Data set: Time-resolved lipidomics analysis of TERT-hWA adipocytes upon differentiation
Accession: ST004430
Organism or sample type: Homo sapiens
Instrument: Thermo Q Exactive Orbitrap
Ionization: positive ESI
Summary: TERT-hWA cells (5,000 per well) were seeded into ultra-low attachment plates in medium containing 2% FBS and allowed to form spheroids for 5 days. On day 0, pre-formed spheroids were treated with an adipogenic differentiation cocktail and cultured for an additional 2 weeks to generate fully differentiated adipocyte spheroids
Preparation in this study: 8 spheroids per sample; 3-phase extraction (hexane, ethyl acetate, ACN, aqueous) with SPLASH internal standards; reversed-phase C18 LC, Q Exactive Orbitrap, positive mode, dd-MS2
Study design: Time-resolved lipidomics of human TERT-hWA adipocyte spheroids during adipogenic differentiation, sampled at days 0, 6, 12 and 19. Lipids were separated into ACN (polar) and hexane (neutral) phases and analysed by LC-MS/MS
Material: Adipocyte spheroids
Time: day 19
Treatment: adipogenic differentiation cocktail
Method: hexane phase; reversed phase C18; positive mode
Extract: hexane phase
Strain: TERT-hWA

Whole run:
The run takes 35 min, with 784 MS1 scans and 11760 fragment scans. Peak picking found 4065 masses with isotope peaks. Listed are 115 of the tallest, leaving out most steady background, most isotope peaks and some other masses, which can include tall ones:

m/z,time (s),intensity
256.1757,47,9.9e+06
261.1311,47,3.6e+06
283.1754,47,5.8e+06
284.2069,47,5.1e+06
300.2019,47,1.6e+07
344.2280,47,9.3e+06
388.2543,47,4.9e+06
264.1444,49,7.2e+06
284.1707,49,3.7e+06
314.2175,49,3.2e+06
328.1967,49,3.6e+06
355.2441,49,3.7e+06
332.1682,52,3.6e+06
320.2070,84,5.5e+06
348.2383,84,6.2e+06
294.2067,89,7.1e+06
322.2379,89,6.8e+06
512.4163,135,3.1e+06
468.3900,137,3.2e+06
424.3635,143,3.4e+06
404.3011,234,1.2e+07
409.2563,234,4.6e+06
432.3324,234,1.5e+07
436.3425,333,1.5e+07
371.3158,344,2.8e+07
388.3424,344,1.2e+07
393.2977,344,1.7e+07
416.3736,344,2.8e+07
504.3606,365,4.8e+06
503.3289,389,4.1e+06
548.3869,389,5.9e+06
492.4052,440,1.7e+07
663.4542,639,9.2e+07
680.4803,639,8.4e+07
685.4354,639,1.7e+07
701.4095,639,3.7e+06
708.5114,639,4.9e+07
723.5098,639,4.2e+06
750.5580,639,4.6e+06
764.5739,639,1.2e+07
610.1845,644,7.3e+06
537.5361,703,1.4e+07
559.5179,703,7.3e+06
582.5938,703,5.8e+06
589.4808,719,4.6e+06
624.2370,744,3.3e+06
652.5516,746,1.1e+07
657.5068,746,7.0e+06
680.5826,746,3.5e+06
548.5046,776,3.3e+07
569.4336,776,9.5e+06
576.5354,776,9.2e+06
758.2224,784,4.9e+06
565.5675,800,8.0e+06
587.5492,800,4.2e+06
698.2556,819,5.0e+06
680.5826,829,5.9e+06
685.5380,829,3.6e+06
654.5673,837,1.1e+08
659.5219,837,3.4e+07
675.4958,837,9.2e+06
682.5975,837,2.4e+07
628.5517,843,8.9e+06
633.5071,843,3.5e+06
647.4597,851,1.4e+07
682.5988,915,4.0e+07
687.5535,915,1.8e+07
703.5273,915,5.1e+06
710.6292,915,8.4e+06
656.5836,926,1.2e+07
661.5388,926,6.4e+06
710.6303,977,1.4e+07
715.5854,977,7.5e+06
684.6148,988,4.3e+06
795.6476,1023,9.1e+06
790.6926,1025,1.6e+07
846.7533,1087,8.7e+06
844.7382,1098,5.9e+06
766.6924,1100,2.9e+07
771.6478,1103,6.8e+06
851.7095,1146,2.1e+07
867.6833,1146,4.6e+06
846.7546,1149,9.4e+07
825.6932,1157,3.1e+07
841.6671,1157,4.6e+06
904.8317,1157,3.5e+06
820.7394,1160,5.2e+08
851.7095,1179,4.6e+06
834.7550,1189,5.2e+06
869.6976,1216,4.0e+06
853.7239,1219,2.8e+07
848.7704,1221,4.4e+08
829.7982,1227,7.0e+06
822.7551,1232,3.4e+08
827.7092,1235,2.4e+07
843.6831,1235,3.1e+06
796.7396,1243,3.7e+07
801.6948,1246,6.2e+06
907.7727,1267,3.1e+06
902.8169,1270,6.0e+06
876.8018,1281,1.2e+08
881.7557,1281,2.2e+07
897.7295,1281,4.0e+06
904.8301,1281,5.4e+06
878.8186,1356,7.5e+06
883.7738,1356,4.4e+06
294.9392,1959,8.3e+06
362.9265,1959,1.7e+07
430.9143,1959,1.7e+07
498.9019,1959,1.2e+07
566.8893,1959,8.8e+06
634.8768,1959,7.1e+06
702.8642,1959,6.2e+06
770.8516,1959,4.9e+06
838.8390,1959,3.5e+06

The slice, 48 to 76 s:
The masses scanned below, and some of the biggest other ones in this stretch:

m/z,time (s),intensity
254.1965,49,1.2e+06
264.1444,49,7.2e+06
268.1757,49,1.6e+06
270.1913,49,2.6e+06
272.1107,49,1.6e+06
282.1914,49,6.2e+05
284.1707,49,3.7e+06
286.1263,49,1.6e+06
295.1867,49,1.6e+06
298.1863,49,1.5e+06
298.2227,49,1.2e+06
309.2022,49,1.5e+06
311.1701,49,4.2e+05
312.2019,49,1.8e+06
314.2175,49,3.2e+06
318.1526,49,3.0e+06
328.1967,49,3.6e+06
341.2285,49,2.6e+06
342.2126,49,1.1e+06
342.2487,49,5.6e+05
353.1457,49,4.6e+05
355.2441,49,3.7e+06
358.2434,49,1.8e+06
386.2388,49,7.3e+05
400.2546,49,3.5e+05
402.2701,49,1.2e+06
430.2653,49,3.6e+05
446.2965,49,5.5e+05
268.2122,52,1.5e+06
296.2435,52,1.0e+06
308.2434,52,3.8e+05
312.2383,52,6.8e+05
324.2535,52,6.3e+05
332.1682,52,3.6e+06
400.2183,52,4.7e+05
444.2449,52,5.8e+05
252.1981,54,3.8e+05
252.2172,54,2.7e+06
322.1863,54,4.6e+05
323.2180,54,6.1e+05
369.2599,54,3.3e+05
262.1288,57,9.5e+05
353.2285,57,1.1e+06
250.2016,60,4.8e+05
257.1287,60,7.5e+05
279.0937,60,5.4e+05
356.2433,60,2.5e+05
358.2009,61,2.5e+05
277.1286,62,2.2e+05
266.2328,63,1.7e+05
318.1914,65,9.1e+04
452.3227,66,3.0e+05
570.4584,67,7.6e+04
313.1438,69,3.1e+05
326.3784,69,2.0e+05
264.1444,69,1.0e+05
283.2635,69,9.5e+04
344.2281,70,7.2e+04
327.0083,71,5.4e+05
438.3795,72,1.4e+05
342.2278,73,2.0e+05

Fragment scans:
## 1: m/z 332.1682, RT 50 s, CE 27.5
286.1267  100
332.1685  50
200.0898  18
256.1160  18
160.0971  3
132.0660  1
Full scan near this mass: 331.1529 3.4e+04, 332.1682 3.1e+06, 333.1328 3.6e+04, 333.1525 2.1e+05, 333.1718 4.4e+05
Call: The ion is C13H27NNaO7+. Another ion of the same compound would help confirm this.
Fragment ions: 200.0898 C7H15NNaO4+; 256.1160 C10H19NNaO5+ loss of C3H8O2; 286.1267 C11H21NNaO6+ loss of C2H6O; 332.1685 precursor

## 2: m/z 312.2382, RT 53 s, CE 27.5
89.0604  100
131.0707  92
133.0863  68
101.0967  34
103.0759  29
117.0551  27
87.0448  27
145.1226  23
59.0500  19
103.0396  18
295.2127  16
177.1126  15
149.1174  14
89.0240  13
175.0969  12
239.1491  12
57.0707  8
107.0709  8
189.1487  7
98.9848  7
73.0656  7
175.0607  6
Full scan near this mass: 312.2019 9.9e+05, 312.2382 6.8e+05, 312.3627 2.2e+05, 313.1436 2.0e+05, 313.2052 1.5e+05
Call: C14H34NO6+; most likely C14H30O6 as [M+NH4]+. No structure assigned.
Fragment ions: 57.0707 C4H9+; 59.0500 C3H7O+; 73.0656 C4H9O+; 87.0448 C4H7O2+; 89.0240 C3H5O3+; 89.0604 C4H9O2+; 101.0967 C6H13O+; 103.0396 C4H7O3+; 103.0759 C5H11O2+; 107.0709 C4H11O3+; 117.0551 C5H9O3+; 131.0707 C6H11O3+; 133.0863 C6H13O3+; 145.1226 C8H17O2+; 149.1174 C7H17O3+; 239.1491 C10H23O6+ loss of C4H11N; 295.2127 C14H31O6+ loss of NH3
Structure candidates for C14H30O6 [M+NH4]+, most likely first: 2-[2-[2-[2-(2-butoxyethoxy)ethoxy]ethoxy]ethoxy]ethanol, CCCCOCCOCCOCCOCCOCCO, p=44%; other, p=56%

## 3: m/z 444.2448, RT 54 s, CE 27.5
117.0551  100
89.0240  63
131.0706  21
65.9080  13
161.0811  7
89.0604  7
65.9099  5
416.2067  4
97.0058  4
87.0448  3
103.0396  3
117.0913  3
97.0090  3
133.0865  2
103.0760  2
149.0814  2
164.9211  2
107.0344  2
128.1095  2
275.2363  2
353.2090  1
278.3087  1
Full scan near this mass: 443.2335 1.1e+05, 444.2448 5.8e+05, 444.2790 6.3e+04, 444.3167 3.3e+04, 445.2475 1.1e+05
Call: C18H38NO11+; most likely C18H34O11 as [M+NH4]+. No structure assigned. Likely class: Carboxylic acids and derivatives.
Fragment ions: 89.0240 C3H5O3+; 89.0604 C4H9O2+; 117.0551 C5H9O3+; 131.0706 C6H11O3+; 161.0811 C7H13O4+

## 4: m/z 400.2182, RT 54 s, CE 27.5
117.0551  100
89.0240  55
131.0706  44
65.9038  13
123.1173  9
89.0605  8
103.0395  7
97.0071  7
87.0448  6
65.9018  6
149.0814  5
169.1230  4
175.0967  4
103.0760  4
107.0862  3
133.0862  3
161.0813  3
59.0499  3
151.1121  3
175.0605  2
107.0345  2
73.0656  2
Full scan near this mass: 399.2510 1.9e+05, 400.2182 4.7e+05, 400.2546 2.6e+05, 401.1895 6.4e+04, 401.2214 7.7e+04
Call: C16H34NO10+; most likely C16H30O10 as [M+NH4]+. No structure assigned. Likely class: Carboxylic acids and derivatives.
Fragment ions: 87.0448 C4H7O2+; 89.0240 C3H5O3+; 89.0605 C4H9O2+; 103.0395 C4H7O3+; 117.0551 C5H9O3+; 123.1173 C9H15+; 131.0706 C6H11O3+; 149.0814 C6H13O4+; 169.1230 C10H17O2+
Structure candidates for C16H30O10 [M+NH4]+, most likely first: CCOC(=O)OCCOCCOCCOCCOCCOC(=O)OCC (in silico), p=9%; COC(=O)COCCOCCOCCOCCOCCOCC(=O)OC, p=8%; other, p=83%

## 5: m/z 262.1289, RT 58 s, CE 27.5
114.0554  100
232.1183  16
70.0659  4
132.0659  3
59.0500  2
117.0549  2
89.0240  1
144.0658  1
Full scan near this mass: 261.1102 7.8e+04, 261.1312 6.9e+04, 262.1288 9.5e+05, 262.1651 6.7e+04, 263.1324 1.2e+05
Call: The ion is C11H20NO6+.
Fragment ions: 70.0659 C4H8N+; 114.0554 C5H8NO2+; 232.1183 C10H18NO5+ loss of CH2O

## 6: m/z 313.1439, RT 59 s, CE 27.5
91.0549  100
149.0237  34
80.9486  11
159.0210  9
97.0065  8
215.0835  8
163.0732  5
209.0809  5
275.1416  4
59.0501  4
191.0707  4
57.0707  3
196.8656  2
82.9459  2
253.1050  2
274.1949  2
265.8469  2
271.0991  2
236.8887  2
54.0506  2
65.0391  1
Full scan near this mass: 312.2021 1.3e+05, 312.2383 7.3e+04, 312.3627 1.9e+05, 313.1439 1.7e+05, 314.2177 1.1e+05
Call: [M+H]+ of C19H20O4; probably Benzyl butyl phthalate, CCCCOC(=O)c1ccccc1C(=O)OCc1ccccc1 or a near isomer. Likely class: Benzene and substituted derivatives.
Fragment ions: 91.0549 C7H7+; 149.0237 C8H5O3+; 209.0809 C11H13O4+

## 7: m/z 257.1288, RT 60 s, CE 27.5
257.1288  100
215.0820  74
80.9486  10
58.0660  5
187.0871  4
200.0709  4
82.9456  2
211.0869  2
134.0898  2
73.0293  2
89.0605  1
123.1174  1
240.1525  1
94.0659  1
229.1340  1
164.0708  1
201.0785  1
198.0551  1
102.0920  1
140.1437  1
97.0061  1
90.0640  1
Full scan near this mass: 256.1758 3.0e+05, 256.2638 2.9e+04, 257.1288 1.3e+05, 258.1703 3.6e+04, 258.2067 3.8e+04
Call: The ion is C15H17N2O2+.
Fragment ions: 58.0660 C3H8N+; 187.0871 C11H11N2O+ loss of C4H6O; 200.0709 C12H10NO2+ loss of C3H7N; 215.0820 C12H11N2O2+ loss of C3H6; 257.1288 precursor

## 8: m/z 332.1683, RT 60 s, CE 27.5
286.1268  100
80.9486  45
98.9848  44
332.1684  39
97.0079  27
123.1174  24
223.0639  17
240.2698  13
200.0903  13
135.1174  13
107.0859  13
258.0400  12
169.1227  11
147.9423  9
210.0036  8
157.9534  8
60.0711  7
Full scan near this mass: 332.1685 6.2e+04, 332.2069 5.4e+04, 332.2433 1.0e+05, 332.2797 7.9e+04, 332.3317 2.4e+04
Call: Ion formula probably C13H27NNaO7+. Another ion of the same compound would help confirm this. The spectrum may be mixed.
Fragment ions: 107.0859 C8H11+; 123.1174 C9H15+; 135.1174 C10H15+; 169.1227 C10H17O2+; 200.0903 C7H15NNaO4+; 286.1268 C11H21NNaO6+ loss of C2H6O; 332.1684 precursor

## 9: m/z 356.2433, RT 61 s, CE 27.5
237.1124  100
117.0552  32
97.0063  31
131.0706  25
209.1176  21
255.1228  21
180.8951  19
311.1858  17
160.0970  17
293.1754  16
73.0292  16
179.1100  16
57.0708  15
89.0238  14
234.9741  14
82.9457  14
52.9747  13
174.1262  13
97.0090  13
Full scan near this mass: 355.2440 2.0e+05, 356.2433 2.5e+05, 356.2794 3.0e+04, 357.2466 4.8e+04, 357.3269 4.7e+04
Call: Ion formula probably C19H34NO5+. A better scan would help confirm this.

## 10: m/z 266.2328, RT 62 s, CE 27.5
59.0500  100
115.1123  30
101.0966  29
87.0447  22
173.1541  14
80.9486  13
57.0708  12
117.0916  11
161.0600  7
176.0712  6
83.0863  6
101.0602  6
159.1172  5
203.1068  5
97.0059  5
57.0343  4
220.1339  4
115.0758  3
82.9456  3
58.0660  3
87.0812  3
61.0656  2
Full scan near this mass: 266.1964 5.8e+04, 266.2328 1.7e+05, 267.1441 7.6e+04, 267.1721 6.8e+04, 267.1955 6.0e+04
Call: C13H32NO4+; most likely C13H28O4 as [M+NH4]+. No structure assigned. Likely class: Organooxygen compounds.
Fragment ions: 57.0343 C3H5O+; 57.0708 C4H9+; 59.0500 C3H7O+; 83.0863 C6H11+; 87.0447 C4H7O2+; 101.0602 C5H9O2+; 101.0966 C6H13O+; 115.1123 C7H15O+; 117.0916 C6H13O2+; 173.1541 C10H21O2+
Structure candidates for C13H28O4 [M+NH4]+, most likely first: Tri(propylene glycol) butyl ether, CCCCOCC(C)OCC(C)OCC(C)O, p=16%; 3-[3-(3-butoxypropoxy)propoxy]propan-1-ol, CCCCOCCCOCCCOCCCO, p=14%; 2-[2-(2-butoxypropoxy)propoxy]propan-1-ol, CCCCOC(C)COC(C)COC(C)CO, p=3%; other, p=67%

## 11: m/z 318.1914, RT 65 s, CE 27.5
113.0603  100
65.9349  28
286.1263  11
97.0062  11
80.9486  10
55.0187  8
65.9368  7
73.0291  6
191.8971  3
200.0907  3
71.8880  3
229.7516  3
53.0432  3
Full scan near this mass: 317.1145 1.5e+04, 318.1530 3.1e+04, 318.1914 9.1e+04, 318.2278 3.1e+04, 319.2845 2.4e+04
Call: C15H28NO6+; most likely C15H24O6 as [M+NH4]+. No structure assigned. A better scan would help confirm this. The spectrum may be mixed.
Fragment ions: 55.0187 C3H3O+; 73.0291 C3H5O2+; 113.0603 C6H9O2+
Structure candidates for C15H24O6 [M+NH4]+, most likely first: 2-[2-(2-prop-2-enoyloxypropoxy)propoxy]propyl prop-2-enoate, C=CC(=O)OCC(C)OCC(C)OCC(C)OC(=O)C=C, p=36%; C=CC(=O)OCC(C)OCC(C)OC(C)COC(=O)C=C, p=12%; C=CC(=O)OC(C)COCC(C)OCC(C)OC(=O)C=C, p=8%; C=CC(=O)OCC(C)OC(C)COCC(C)OC(=O)C=C, p=3%; 3-[3-(3-prop-2-enoyloxypropoxy)propoxy]propyl prop-2-enoate, C=CC(=O)OCCCOCCCOCCCOC(=O)C=C, p=3%; other, p=38%

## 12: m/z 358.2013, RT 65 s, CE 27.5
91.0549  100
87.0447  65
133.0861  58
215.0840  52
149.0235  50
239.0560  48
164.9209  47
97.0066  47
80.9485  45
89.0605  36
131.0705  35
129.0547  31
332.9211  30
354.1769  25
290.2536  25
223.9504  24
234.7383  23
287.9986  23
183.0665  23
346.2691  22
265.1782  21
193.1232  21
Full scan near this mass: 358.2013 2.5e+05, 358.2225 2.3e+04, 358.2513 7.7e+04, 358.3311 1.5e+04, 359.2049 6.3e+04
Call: Ion formula probably C21H28NO4+.

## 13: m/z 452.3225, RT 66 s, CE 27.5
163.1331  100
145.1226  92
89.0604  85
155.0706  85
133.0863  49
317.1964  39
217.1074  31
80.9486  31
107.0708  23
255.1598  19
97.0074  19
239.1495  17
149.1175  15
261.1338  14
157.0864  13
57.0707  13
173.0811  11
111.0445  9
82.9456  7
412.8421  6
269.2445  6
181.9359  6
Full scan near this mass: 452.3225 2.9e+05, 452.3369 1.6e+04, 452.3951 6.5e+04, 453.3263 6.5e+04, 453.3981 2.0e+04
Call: Likely Bis[2-(2-butoxyethoxy)ethyl] hexandioate, CCCCOCCOCCOC(=O)CCCCC(=O)OCCOCCOCCCC (C22H42O8, [M+NH4]+).
Fragment ions: 57.0707 C4H9+ (*CCCC); 89.0604 C4H9O2+; 107.0708 C4H11O3+; 111.0445 C6H7O2+; 133.0863 C6H13O3+; 145.1226 C8H17O2+ (*CCOCCOCCCC); 149.1175 C7H17O3+; 155.0706 C8H11O3+; 157.0864 C8H13O3+; 163.1331 C8H19O3+ (*OCCOCCOCCCC); 173.0811 C8H13O4+; 217.1074 C10H17O5+; 239.1495 C10H23O6+
Structure candidates for C22H42O8 [M+NH4]+, most likely first: Bis[2-(2-butoxyethoxy)ethyl] hexandioate, CCCCOCCOCCOC(=O)CCCCC(=O)OCCOCCOCCCC, p=71%; other, p=29%

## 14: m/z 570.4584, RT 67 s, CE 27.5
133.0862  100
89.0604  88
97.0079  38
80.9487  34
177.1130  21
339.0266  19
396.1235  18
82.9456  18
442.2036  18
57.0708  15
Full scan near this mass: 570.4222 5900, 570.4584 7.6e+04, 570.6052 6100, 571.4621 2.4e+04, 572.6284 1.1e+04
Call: Ion formula probably C29H64NO9+. This spectrum alone may not be enough to confirm it.
Fragment ions: 57.0708 C4H9+; 89.0604 C4H9O2+; 133.0862 C6H13O3+; 177.1130 C8H17O4+
Structure candidates for C29H60O9 [M+NH4]+, most likely first: CCCCCCCCCCCCCOCCOCCOCCOCCOCCOCCOCCOCCO, p=34%; CC(C)CCCCCCCCCCOCCOCCOCCOCCOCCOCCOCCOCCO, p=5%; other, p=61%

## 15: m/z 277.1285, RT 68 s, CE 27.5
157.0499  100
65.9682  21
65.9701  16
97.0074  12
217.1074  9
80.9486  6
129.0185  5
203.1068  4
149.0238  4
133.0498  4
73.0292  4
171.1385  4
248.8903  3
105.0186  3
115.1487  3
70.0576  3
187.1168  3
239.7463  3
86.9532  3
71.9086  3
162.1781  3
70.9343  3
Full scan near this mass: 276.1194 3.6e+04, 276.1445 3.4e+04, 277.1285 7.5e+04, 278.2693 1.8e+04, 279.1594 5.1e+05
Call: Likely Triethyl citrate, CCOC(=O)CC(O)(CC(=O)OCC)C(=O)OCC (C12H20O7, [M+H]+). Likely class: Carboxylic acids and derivatives. A better scan would help confirm this. The spectrum may be mixed.
Fragment ions: 129.0185 C5H5O4+; 157.0499 C7H9O4+; 217.1074 C10H17O5+ loss of C2H4O2
Structure candidates for C12H20O7 [M+H]+, most likely first: Triethyl citrate, CCOC(=O)CC(O)(CC(=O)OCC)C(=O)OCC, p=82%; other, p=18%

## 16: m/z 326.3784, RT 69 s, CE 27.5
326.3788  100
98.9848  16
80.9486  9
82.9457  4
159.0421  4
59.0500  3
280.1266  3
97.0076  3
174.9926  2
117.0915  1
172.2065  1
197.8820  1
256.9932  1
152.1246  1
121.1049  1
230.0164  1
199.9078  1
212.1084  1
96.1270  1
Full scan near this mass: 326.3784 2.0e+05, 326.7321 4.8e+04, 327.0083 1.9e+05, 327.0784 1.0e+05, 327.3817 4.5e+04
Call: Fragments with one fitting formula: 172.2065 C11H26N+, 117.0915 C6H13O2+. No confident formula. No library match.

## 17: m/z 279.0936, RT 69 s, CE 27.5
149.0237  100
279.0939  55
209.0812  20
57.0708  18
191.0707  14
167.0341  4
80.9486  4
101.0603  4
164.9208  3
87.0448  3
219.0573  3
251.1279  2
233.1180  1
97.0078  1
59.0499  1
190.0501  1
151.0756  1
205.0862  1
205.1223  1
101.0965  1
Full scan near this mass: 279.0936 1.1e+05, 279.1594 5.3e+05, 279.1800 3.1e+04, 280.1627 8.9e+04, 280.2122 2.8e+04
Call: Ion formula probably C18H16OP+. A better scan would help confirm this. Some main peaks are unassigned, so the spectrum may be mixed. The spectrum may be mixed.

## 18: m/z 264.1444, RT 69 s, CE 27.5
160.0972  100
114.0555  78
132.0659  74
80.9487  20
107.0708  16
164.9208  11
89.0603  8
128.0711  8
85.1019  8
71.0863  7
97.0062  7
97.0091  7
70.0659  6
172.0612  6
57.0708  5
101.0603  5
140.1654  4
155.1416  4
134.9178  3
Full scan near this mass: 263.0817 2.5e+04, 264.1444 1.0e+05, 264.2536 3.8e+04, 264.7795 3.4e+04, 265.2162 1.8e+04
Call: Ion formula probably C11H22NO6+.
Fragment ions: 57.0708 C4H9+; 70.0659 C4H8N+; 71.0863 C5H11+; 85.1019 C6H13+; 89.0603 C4H9O2+; 101.0603 C5H9O2+; 107.0708 C4H11O3+; 114.0555 C5H8NO2+; 128.0711 C6H10NO2+; 132.0659 C5H10NO3+; 160.0972 C7H14NO3+

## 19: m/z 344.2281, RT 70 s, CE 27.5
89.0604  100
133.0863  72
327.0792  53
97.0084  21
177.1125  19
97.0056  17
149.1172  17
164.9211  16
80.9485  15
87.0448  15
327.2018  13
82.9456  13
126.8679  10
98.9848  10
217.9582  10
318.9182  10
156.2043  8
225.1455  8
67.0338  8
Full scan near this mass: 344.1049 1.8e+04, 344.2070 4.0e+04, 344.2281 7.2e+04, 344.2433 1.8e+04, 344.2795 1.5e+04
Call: Likely heptaethylene glycol, OCCOCCOCCOCCOCCOCCOCCO (C14H30O8, [M+NH4]+). Likely class: Organooxygen compounds. The spectrum may be mixed.
Fragment ions: 87.0448 C4H7O2+; 89.0604 C4H9O2+ (*CCOCCO); 133.0863 C6H13O3+ (*CCOCCOCCO); 149.1172 C7H17O3+; 177.1125 C8H17O4+ (*CCOCCOCCOCCO); 327.2018 C14H31O8+ loss of NH3
Structure candidates for C14H30O8 [M+NH4]+, most likely first: heptaethylene glycol, OCCOCCOCCOCCOCCOCCOCCO, p=71%; other, p=29%

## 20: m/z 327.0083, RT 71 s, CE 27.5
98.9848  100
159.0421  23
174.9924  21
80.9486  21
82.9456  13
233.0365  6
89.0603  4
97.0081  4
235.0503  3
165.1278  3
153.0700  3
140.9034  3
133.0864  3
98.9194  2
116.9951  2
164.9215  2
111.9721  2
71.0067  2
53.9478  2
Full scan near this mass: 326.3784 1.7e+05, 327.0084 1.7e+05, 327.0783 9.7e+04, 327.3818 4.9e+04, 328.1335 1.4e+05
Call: Ion formula probably C9H19Cl3O4P+. The spectrum may be mixed.

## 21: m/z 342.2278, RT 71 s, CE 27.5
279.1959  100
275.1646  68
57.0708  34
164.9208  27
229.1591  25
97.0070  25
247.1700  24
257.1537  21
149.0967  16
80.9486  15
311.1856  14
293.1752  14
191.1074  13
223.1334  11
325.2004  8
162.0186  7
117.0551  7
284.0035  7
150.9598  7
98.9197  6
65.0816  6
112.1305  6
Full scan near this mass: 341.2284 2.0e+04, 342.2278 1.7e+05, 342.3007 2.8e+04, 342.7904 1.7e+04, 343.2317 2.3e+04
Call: C18H32NO5+; most likely C18H28O5 as [M+NH4]+. No structure assigned.
Fragment ions: 57.0708 C4H9+; 117.0551 C5H9O3+; 149.0967 C10H13O+; 223.1334 C13H19O3+; 229.1591 C16H21O+; 247.1700 C16H23O2+; 257.1537 C17H21O2+; 275.1646 C17H23O3+; 279.1959 C17H27O3+ loss of CH5NO2; 293.1752 C17H25O4+; 311.1856 C17H27O5+ loss of CH5N

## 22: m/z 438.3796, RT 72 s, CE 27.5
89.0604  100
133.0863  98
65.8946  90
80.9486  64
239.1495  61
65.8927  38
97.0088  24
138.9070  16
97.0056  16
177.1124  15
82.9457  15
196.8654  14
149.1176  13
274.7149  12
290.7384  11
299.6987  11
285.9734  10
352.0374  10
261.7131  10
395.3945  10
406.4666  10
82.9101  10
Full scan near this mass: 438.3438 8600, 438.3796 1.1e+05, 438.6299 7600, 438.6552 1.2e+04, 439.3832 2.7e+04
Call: Ion formula probably C23H52NO6+. Some main peaks are unassigned, so the spectrum may be mixed.

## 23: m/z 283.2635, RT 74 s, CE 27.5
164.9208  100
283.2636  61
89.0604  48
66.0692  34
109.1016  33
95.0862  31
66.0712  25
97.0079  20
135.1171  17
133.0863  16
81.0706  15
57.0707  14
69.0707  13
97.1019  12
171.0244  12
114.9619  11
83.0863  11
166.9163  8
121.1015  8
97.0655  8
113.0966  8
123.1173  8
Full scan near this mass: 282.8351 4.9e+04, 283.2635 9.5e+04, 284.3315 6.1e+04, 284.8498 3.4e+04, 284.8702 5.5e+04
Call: C18H35O2+; most likely C18H34O2 as [M+H]+. No structure assigned. The spectrum may be mixed.

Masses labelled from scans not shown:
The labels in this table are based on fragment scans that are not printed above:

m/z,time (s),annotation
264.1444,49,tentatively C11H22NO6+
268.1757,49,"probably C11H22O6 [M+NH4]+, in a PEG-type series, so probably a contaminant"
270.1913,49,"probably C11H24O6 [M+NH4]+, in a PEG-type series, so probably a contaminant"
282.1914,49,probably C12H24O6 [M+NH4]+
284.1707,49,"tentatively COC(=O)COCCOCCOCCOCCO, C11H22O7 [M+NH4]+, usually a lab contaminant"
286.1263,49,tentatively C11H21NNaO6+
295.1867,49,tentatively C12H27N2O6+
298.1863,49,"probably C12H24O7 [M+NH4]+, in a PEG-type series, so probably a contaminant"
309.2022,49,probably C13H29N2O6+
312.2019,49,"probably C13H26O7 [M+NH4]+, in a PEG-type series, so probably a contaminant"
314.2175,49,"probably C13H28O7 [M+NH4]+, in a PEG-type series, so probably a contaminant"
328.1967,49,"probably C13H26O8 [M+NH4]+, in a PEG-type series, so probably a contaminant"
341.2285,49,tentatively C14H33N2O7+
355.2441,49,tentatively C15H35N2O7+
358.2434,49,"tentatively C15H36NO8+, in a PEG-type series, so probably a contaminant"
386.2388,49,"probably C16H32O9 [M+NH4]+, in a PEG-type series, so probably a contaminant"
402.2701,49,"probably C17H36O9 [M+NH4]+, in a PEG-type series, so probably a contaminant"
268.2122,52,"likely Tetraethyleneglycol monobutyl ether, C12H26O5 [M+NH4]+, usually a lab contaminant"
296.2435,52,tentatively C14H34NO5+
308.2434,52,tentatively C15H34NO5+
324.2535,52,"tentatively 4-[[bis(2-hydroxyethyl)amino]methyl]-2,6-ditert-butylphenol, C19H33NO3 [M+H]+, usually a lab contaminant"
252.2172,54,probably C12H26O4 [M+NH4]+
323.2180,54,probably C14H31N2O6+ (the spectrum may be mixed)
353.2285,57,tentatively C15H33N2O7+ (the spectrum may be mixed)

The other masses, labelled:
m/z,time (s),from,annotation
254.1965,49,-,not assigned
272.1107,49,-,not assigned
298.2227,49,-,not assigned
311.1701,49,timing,"probably [M+H]+ of the molecule that gives 328.1967 (C13H26O8), in a PEG-type series, so probably a contaminant"
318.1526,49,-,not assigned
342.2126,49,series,"likely an ethoxylated polymer, in a series with steps of C2H4O"
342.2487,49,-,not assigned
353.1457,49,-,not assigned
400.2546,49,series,"likely an ethoxylated polymer, in a series with steps of C2H4O"
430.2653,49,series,"likely an ethoxylated polymer, in a series with steps of C2H4O"
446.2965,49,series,"likely an ethoxylated polymer, in a series with steps of C2H4O"
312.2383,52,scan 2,probably C14H30O6 [M+NH4]+
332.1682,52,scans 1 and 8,probably C13H27NNaO7+
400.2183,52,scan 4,"probably C16H30O10 [M+NH4]+, in a PEG-type series, so probably a contaminant"
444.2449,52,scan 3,"probably C18H34O11 [M+NH4]+, in a PEG-type series, so probably a contaminant"
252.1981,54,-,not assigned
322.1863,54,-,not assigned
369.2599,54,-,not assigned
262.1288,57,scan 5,C11H20NO6+
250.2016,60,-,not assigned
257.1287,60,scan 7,C15H17N2O2+
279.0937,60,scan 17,tentatively C18H16OP+ (the spectrum may be mixed)
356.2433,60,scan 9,tentatively C19H34NO5+
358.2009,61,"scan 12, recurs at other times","tentatively C21H28NO4+ (perhaps background, or a peak's tail)"
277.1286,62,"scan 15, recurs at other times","likely Triethyl citrate, C12H20O7 [M+H]+ (the spectrum may be mixed), usually a lab contaminant (perhaps background, or a peak's tail)"
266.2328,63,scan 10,probably C13H28O4 [M+NH4]+
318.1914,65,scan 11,probably C15H24O6 [M+NH4]+ (the spectrum may be mixed)
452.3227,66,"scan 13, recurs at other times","likely Bis[2-(2-butoxyethoxy)ethyl] hexandioate, C22H42O8 [M+NH4]+, usually a lab contaminant (perhaps background, or a peak's tail)"
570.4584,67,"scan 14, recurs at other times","tentatively C29H64NO9+ (perhaps background, or a peak's tail)"
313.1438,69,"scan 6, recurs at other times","likely Benzyl butyl phthalate or an isomer, C19H20O4 [M+H]+, usually a lab contaminant (perhaps background, or a peak's tail)"
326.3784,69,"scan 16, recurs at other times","not assigned (perhaps background, or a peak's tail)"
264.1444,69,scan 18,tentatively C11H22NO6+
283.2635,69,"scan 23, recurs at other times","probably C18H34O2 [M+H]+ (the spectrum may be mixed) (perhaps background, or a peak's tail)"
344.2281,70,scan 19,"likely heptaethylene glycol, C14H30O8 [M+NH4]+ (the spectrum may be mixed), usually a lab contaminant"
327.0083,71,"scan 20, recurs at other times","tentatively C9H19Cl3O4P+ (the spectrum may be mixed) (perhaps background, or a peak's tail)"
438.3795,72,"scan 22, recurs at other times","tentatively C23H52NO6+ (the spectrum may be mixed) (perhaps background, or a peak's tail)"
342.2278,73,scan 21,probably C18H28O5 [M+NH4]+

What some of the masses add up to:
- At 49 s, 2 masses probably come from one molecule, C13H26O8, in a PEG-type series, so probably a contaminant: 328.1967 [M+NH4]+ and 311.1701 [M+H]+.